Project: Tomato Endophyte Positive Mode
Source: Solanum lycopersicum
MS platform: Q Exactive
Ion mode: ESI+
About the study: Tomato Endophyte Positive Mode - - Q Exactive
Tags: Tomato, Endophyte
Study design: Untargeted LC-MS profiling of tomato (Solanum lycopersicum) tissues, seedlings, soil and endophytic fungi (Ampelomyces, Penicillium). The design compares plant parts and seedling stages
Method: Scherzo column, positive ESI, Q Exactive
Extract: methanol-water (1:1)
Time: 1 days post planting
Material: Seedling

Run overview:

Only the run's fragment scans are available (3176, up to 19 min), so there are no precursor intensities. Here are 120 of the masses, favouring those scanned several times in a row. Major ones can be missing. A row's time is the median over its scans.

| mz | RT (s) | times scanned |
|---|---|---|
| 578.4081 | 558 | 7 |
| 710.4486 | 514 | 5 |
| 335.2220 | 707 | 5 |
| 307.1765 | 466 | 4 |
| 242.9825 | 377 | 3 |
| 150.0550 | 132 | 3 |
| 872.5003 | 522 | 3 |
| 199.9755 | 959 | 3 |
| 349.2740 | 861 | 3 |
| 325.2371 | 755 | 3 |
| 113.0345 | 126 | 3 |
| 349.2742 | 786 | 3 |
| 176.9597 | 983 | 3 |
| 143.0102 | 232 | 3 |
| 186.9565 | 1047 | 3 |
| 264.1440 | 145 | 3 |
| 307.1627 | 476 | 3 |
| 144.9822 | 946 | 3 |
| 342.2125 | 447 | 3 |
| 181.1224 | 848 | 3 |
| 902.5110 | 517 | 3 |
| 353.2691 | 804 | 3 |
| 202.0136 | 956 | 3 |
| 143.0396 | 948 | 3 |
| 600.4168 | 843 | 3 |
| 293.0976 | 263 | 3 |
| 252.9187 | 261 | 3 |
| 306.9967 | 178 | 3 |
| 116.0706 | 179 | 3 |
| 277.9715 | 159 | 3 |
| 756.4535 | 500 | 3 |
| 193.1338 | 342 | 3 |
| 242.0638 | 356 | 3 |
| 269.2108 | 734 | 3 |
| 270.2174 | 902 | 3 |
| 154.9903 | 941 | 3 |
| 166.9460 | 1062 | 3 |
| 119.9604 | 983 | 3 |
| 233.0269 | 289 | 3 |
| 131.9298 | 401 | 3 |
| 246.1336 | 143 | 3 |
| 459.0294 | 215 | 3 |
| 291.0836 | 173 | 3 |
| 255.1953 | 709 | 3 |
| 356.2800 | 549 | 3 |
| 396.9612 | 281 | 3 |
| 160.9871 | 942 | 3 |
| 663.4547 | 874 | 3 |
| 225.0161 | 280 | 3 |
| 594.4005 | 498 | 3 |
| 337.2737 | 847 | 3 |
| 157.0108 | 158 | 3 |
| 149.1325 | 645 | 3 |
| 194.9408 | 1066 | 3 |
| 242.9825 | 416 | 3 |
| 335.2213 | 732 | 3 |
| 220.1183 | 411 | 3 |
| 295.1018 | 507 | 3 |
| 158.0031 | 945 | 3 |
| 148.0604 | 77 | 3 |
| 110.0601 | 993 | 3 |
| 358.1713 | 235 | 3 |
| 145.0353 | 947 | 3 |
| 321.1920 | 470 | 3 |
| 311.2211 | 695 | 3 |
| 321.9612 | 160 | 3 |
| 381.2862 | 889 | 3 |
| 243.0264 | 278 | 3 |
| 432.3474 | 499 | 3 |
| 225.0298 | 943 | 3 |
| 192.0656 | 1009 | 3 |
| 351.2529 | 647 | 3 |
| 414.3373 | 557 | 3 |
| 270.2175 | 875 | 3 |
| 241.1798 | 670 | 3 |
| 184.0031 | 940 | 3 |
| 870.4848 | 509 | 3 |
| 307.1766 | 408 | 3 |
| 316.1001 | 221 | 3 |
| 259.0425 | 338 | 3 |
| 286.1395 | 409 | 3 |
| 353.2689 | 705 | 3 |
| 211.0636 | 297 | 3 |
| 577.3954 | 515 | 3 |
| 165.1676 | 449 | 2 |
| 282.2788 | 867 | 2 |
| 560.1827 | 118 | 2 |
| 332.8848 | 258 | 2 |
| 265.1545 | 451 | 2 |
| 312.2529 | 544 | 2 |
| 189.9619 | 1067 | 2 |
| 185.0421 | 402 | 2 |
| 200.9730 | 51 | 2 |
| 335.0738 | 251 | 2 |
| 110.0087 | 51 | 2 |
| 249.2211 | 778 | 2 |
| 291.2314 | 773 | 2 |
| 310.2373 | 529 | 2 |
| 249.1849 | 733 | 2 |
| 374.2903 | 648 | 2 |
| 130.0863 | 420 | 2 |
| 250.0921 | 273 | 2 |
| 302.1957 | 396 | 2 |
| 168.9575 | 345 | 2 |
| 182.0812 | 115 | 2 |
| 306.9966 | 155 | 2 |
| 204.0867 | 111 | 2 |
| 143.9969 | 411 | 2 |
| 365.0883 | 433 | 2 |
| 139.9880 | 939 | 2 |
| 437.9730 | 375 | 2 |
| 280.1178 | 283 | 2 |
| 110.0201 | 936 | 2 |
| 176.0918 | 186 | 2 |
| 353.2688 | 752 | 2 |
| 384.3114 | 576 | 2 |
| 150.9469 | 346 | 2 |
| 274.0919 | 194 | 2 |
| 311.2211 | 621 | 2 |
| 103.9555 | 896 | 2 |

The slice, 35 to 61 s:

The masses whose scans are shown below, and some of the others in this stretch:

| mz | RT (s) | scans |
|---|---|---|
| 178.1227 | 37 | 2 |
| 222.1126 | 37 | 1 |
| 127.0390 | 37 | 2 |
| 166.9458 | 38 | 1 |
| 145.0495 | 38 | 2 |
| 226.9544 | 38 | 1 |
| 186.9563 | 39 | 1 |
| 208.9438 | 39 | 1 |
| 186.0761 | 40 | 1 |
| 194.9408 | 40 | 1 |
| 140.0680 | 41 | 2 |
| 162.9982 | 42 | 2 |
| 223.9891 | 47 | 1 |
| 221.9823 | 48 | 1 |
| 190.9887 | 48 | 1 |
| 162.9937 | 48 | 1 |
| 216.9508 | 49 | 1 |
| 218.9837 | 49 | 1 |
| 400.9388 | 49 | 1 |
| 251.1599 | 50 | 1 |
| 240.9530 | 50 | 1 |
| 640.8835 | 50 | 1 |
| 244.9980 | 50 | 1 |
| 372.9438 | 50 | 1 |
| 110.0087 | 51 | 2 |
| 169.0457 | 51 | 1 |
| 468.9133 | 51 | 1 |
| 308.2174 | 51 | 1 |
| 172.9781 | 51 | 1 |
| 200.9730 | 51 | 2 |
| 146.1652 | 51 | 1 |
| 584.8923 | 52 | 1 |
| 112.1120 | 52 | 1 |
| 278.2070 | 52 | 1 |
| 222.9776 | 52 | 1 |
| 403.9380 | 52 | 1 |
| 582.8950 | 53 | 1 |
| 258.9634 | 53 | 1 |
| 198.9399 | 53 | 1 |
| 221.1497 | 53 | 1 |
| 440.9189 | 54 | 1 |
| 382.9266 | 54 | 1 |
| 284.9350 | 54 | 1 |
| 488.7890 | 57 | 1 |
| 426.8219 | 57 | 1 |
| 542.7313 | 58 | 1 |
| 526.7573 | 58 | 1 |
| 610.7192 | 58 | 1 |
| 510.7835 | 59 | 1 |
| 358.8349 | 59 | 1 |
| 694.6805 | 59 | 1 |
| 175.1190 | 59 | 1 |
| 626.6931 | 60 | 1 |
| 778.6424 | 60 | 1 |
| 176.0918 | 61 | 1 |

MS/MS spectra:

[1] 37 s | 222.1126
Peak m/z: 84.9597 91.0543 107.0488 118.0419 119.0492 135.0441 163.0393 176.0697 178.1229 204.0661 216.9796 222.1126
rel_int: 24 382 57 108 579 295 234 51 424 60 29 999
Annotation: Composition C12H16NO3+; not identified further.
Annotated peaks: 222.1126 C12H16NO3+ (precursor); 178.1229 C11H16NO+ (CO2 lost); 163.0393 C9H7O3+ (C3H9N lost); 135.0441 C8H7O2+ (C4H9NO lost); 119.0492 C8H7O+; 118.0419 C8H6O+•; 107.0488 C7H7O+; 91.0543 C7H7+

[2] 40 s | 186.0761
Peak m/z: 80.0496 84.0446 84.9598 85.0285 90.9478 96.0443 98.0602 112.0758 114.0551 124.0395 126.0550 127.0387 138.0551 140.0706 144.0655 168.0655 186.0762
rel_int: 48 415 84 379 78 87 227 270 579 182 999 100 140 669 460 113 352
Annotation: Composition C8H12NO4+; not identified further.
Annotated peaks: 186.0762 C8H12NO4+ (precursor); 168.0655 C8H10NO3+ (H2O lost); 144.0655 C6H10NO3+ (C2H2O lost); 140.0706 C7H10NO2+ (CH2O2 lost); 138.0551 C7H8NO2+ (CH4O2 lost); 127.0387 C6H7O3+ (C2H5NO lost); 126.0550 C6H8NO2+ (C2H4O2 lost); 124.0395 C6H6NO2+ (C2H6O2 lost); 114.0551 C5H8NO2+ (C3H4O2 lost); 112.0758 C6H10NO+ (C2H2O3 lost); 98.0602 C5H8NO+ (C3H4O3 lost); 96.0443 C5H6NO+ (C3H6O3 lost); 85.0285 C4H5O2+; 84.0446 C4H6NO+; 80.0496 C5H6N+

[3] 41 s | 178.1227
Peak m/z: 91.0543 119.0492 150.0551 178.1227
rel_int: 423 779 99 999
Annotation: Composition C11H16NO+; not identified further.
Annotated peaks: 178.1227 C11H16NO+ (precursor); 119.0492 C8H7O+ (C3H9N lost); 91.0543 C7H7+ (C4H9NO lost)
Ranked candidates for C11H16NO [M]+: [(E)-2-(4-hydroxyphenyl)ethenyl]-trimethylazanium, C[N+](C)(C)C=Cc1ccc(O)cc1 12%; trimethyl(phenacyl)azanium, C[N+](C)(C)CC(=O)c1ccccc1 10%; trimethyl-(4-methylbenzoyl)azanium, Cc1ccc(C(=O)[N+](C)(C)C)cc1 6%; (2-formylphenyl)methyl-trimethylazanium, C[N+](C)(C)Cc1ccccc1C=O 5%; other 67%

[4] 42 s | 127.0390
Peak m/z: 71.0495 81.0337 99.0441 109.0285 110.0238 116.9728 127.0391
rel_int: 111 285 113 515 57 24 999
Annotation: Composition C6H7O3+; not identified further.
Annotated peaks: 127.0391 C6H7O3+ (precursor); 109.0285 C6H5O2+ (H2O lost); 99.0441 C5H7O2+ (CO lost); 81.0337 C5H5O+ (CH2O2 lost); 71.0495 C4H7O+ (C2O2 lost)

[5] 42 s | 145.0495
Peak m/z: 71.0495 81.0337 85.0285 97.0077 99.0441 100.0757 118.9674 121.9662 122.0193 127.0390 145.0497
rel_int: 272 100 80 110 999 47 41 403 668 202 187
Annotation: Composition C6H9O4+; not identified further. This ion alone may not settle the call.
Annotated peaks: 145.0497 C6H9O4+ (precursor); 127.0390 C6H7O3+ (H2O lost); 99.0441 C5H7O2+ (CH2O2 lost); 85.0285 C4H5O2+ (C2H4O2 lost); 81.0337 C5H5O+ (CH2O2 + H2O lost); 71.0495 C4H7O+ (C2H2O3 lost)

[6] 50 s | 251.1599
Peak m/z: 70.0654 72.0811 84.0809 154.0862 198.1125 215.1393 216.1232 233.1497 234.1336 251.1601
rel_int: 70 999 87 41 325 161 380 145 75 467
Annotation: Likely formula C10H22N2O5 ([M+H]+, ion C10H23N2O5+). Likely class: Organooxygen compounds.
Annotated peaks: 251.1601 C10H23N2O5+ (precursor); 234.1336 C10H20NO5+ (NH3 lost); 233.1497 C10H21N2O4+ (H2O lost); 216.1232 C10H18NO4+ (H2O + NH3 lost); 215.1393 C10H19N2O3+ (2 H2O lost); 198.1125 C10H16NO3+ (2 H2O + NH3 lost); 154.0862 C8H12NO2+; 84.0809 C5H10N+; 72.0811 C4H10N+; 70.0654 C4H8N+
Ranked candidates for C10H22N2O5 [M+H]+: NCCCCNCC(=O)C(O)C(O)C(O)CO (in silico) 5%; NCCCCNC1C(O)OC(CO)C(O)C1O (in silico) 4%; NCCCCNCC1(O)OC(CO)C(O)C1O (in silico) 4%; NCCCCNC(C=O)C(O)C(O)C(O)CO (in silico) 3%; other 84%

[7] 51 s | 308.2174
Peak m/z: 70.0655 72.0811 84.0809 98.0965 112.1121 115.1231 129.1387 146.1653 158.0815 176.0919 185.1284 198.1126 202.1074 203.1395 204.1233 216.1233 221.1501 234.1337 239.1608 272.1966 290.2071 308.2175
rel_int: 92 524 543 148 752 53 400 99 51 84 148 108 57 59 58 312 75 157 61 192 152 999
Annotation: Likely formula C13H29N3O5 ([M+H]+, ion C13H30N3O5+). Likely class: Organooxygen compounds.
Annotated peaks: 308.2175 C13H30N3O5+ (precursor); 290.2071 C13H28N3O4+ (H2O lost); 272.1966 C13H26N3O3+ (2 H2O lost); 239.1608 C9H23N2O5+ (C4H7N lost); 234.1337 C10H20NO5+ (C3H10N2 lost); 221.1501 C9H21N2O4+ (C4H9NO lost); 216.1233 C10H18NO4+; 204.1233 C9H18NO4+; 203.1395 C9H19N2O3+; 198.1126 C10H16NO3+; 176.0919 C7H14NO4+; 158.0815 C7H12NO3+; 146.1653 C7H20N3+; 129.1387 C7H17N2+; 115.1231 C6H15N2+; 112.1121 C7H14N+; 98.0965 C6H12N+; 84.0809 C5H10N+; 72.0811 C4H10N+; 70.0655 C4H8N+

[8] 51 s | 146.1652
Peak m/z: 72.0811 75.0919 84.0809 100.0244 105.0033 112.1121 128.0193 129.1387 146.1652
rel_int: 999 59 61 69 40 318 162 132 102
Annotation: [M+H]+ of spermidine (C7H19N3); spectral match. NCCCCNCCCN Regioisomers cannot be ruled out by MS2. Class: Organonitrogen compounds.
Annotated peaks: 146.1652 C7H20N3+ (precursor); 129.1387 C7H17N2+ (NH3 lost); 75.0919 C3H11N2+ (C4H9N lost); 72.0811 C4H10N+ (*CCCCN)

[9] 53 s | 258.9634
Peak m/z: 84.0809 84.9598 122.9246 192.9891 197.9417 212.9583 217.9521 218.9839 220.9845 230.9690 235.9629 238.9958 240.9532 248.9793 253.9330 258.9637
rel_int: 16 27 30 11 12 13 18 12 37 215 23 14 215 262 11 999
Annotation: Reads as inorganic or metal-containing ion.

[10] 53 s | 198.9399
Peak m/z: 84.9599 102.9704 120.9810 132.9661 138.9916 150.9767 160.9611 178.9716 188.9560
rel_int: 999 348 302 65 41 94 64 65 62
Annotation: Reads as inorganic or metal-containing ion.

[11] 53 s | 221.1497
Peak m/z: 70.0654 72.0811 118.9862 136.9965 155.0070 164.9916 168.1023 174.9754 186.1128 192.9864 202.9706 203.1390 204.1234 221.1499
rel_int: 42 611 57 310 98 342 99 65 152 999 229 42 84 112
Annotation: Likely formula C9H20N2O4 ([M+H]+, ion C9H21N2O4+).

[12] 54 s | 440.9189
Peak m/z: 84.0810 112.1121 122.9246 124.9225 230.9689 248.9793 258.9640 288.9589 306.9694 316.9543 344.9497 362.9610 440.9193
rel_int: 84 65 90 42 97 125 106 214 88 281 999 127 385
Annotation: Reads as inorganic or metal-containing ion.

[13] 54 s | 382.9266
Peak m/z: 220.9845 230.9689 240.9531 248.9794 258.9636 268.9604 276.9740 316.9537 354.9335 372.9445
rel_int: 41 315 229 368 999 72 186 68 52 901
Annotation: Reads as inorganic or metal-containing ion.

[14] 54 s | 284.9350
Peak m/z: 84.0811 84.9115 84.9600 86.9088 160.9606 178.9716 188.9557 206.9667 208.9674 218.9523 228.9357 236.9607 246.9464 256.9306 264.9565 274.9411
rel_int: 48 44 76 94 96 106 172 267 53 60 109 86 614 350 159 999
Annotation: Reads as inorganic or metal-containing ion.

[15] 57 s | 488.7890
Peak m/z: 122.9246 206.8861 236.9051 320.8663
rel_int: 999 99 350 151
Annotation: Reads as inorganic or metal-containing ion.

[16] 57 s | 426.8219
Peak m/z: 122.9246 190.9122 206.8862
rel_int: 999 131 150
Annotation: Reads as inorganic or metal-containing ion.

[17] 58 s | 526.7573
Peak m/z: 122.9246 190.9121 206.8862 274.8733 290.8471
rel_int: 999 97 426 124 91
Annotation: Reads as inorganic or metal-containing ion.

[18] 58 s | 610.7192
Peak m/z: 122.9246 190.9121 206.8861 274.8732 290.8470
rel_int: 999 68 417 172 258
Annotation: Reads as inorganic or metal-containing ion.

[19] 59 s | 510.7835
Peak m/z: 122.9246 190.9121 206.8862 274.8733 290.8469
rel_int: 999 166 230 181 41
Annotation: Reads as inorganic or metal-containing ion.

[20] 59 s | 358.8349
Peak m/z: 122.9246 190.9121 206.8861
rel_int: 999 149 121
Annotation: Reads as inorganic or metal-containing ion.

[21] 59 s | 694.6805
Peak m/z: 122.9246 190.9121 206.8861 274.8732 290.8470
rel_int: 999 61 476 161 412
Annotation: Reads as inorganic or metal-containing ion.

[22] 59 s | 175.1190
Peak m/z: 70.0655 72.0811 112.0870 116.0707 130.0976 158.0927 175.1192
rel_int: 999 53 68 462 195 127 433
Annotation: [M+H]+ of C6H14N4O2, probably Arginine, NC(N)=NCCCC(N)C(=O)O. Likely class: Carboxylic acids and derivatives.
Annotated peaks: 175.1192 C6H15N4O2+ (precursor); 158.0927 C6H12N3O2+ (NH3 lost); 130.0976 C5H12N3O+ (CH3NO lost); 116.0707 C5H10NO2+ (*CCCC(N)C(=O)O); 112.0870 C5H10N3+ (CH5NO2 lost); 72.0811 C4H10N+; 70.0655 C4H8N+
Ranked candidates for C6H14N4O2 [M+H]+: Arginine, NC(N)=NCCCC(N)C(=O)O 84%; other 16%

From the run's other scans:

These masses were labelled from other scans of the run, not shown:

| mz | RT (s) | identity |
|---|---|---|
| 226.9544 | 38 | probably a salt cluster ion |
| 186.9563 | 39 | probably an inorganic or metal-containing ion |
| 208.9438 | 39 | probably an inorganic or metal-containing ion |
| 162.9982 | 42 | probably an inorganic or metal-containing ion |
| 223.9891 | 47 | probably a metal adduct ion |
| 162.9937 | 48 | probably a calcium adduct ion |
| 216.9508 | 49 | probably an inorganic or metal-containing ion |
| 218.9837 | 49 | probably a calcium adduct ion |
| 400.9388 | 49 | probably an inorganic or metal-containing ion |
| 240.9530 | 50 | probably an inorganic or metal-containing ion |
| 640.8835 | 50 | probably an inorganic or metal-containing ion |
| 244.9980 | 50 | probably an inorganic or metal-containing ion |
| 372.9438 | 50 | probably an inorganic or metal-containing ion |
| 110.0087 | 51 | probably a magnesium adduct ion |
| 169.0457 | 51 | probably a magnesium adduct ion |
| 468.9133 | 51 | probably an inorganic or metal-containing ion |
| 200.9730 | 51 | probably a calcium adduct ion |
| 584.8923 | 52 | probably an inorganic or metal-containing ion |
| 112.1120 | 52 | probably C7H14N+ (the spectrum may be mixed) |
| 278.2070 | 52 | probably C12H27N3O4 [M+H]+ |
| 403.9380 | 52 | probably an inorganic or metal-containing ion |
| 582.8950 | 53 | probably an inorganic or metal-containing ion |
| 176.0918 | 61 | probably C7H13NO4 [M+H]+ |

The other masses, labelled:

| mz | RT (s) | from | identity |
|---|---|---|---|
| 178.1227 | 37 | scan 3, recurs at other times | C11H16NO+ (perhaps background, or a peak's tail) |
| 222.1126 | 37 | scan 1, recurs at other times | C12H16NO3+ (perhaps background, or a peak's tail) |
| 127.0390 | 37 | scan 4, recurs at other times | C6H7O3+ (perhaps background, or a peak's tail) |
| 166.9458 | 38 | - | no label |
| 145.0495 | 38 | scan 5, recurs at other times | probably C6H9O4+ (perhaps background, or a peak's tail) |
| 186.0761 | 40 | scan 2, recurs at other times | C8H12NO4+ (perhaps background, or a peak's tail) |
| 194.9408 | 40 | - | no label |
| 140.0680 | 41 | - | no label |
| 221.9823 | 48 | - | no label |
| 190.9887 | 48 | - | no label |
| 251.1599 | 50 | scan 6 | probably C10H22N2O5 [M+H]+ |
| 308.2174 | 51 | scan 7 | probably C13H29N3O5 [M+H]+ |
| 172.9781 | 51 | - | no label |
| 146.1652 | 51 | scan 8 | putatively spermidine, C7H19N3 [M+H]+ |
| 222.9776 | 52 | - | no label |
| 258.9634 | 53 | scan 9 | probably an inorganic or metal-containing ion |
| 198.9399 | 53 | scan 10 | probably an inorganic or metal-containing ion |
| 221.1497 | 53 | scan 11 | probably C9H20N2O4 [M+H]+ |
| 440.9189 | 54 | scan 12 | probably an inorganic or metal-containing ion |
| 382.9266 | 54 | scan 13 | probably an inorganic or metal-containing ion |
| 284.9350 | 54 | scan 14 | probably an inorganic or metal-containing ion |
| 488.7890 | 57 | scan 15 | probably an inorganic or metal-containing ion |
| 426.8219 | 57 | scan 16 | probably an inorganic or metal-containing ion |
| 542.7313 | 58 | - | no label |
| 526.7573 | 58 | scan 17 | probably an inorganic or metal-containing ion |
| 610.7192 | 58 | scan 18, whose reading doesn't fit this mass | no label |
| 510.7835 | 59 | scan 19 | probably an inorganic or metal-containing ion |
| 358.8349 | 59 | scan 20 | probably an inorganic or metal-containing ion |
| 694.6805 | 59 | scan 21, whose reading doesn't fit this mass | no label |
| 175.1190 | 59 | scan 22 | likely Arginine, C6H14N4O2 [M+H]+ |
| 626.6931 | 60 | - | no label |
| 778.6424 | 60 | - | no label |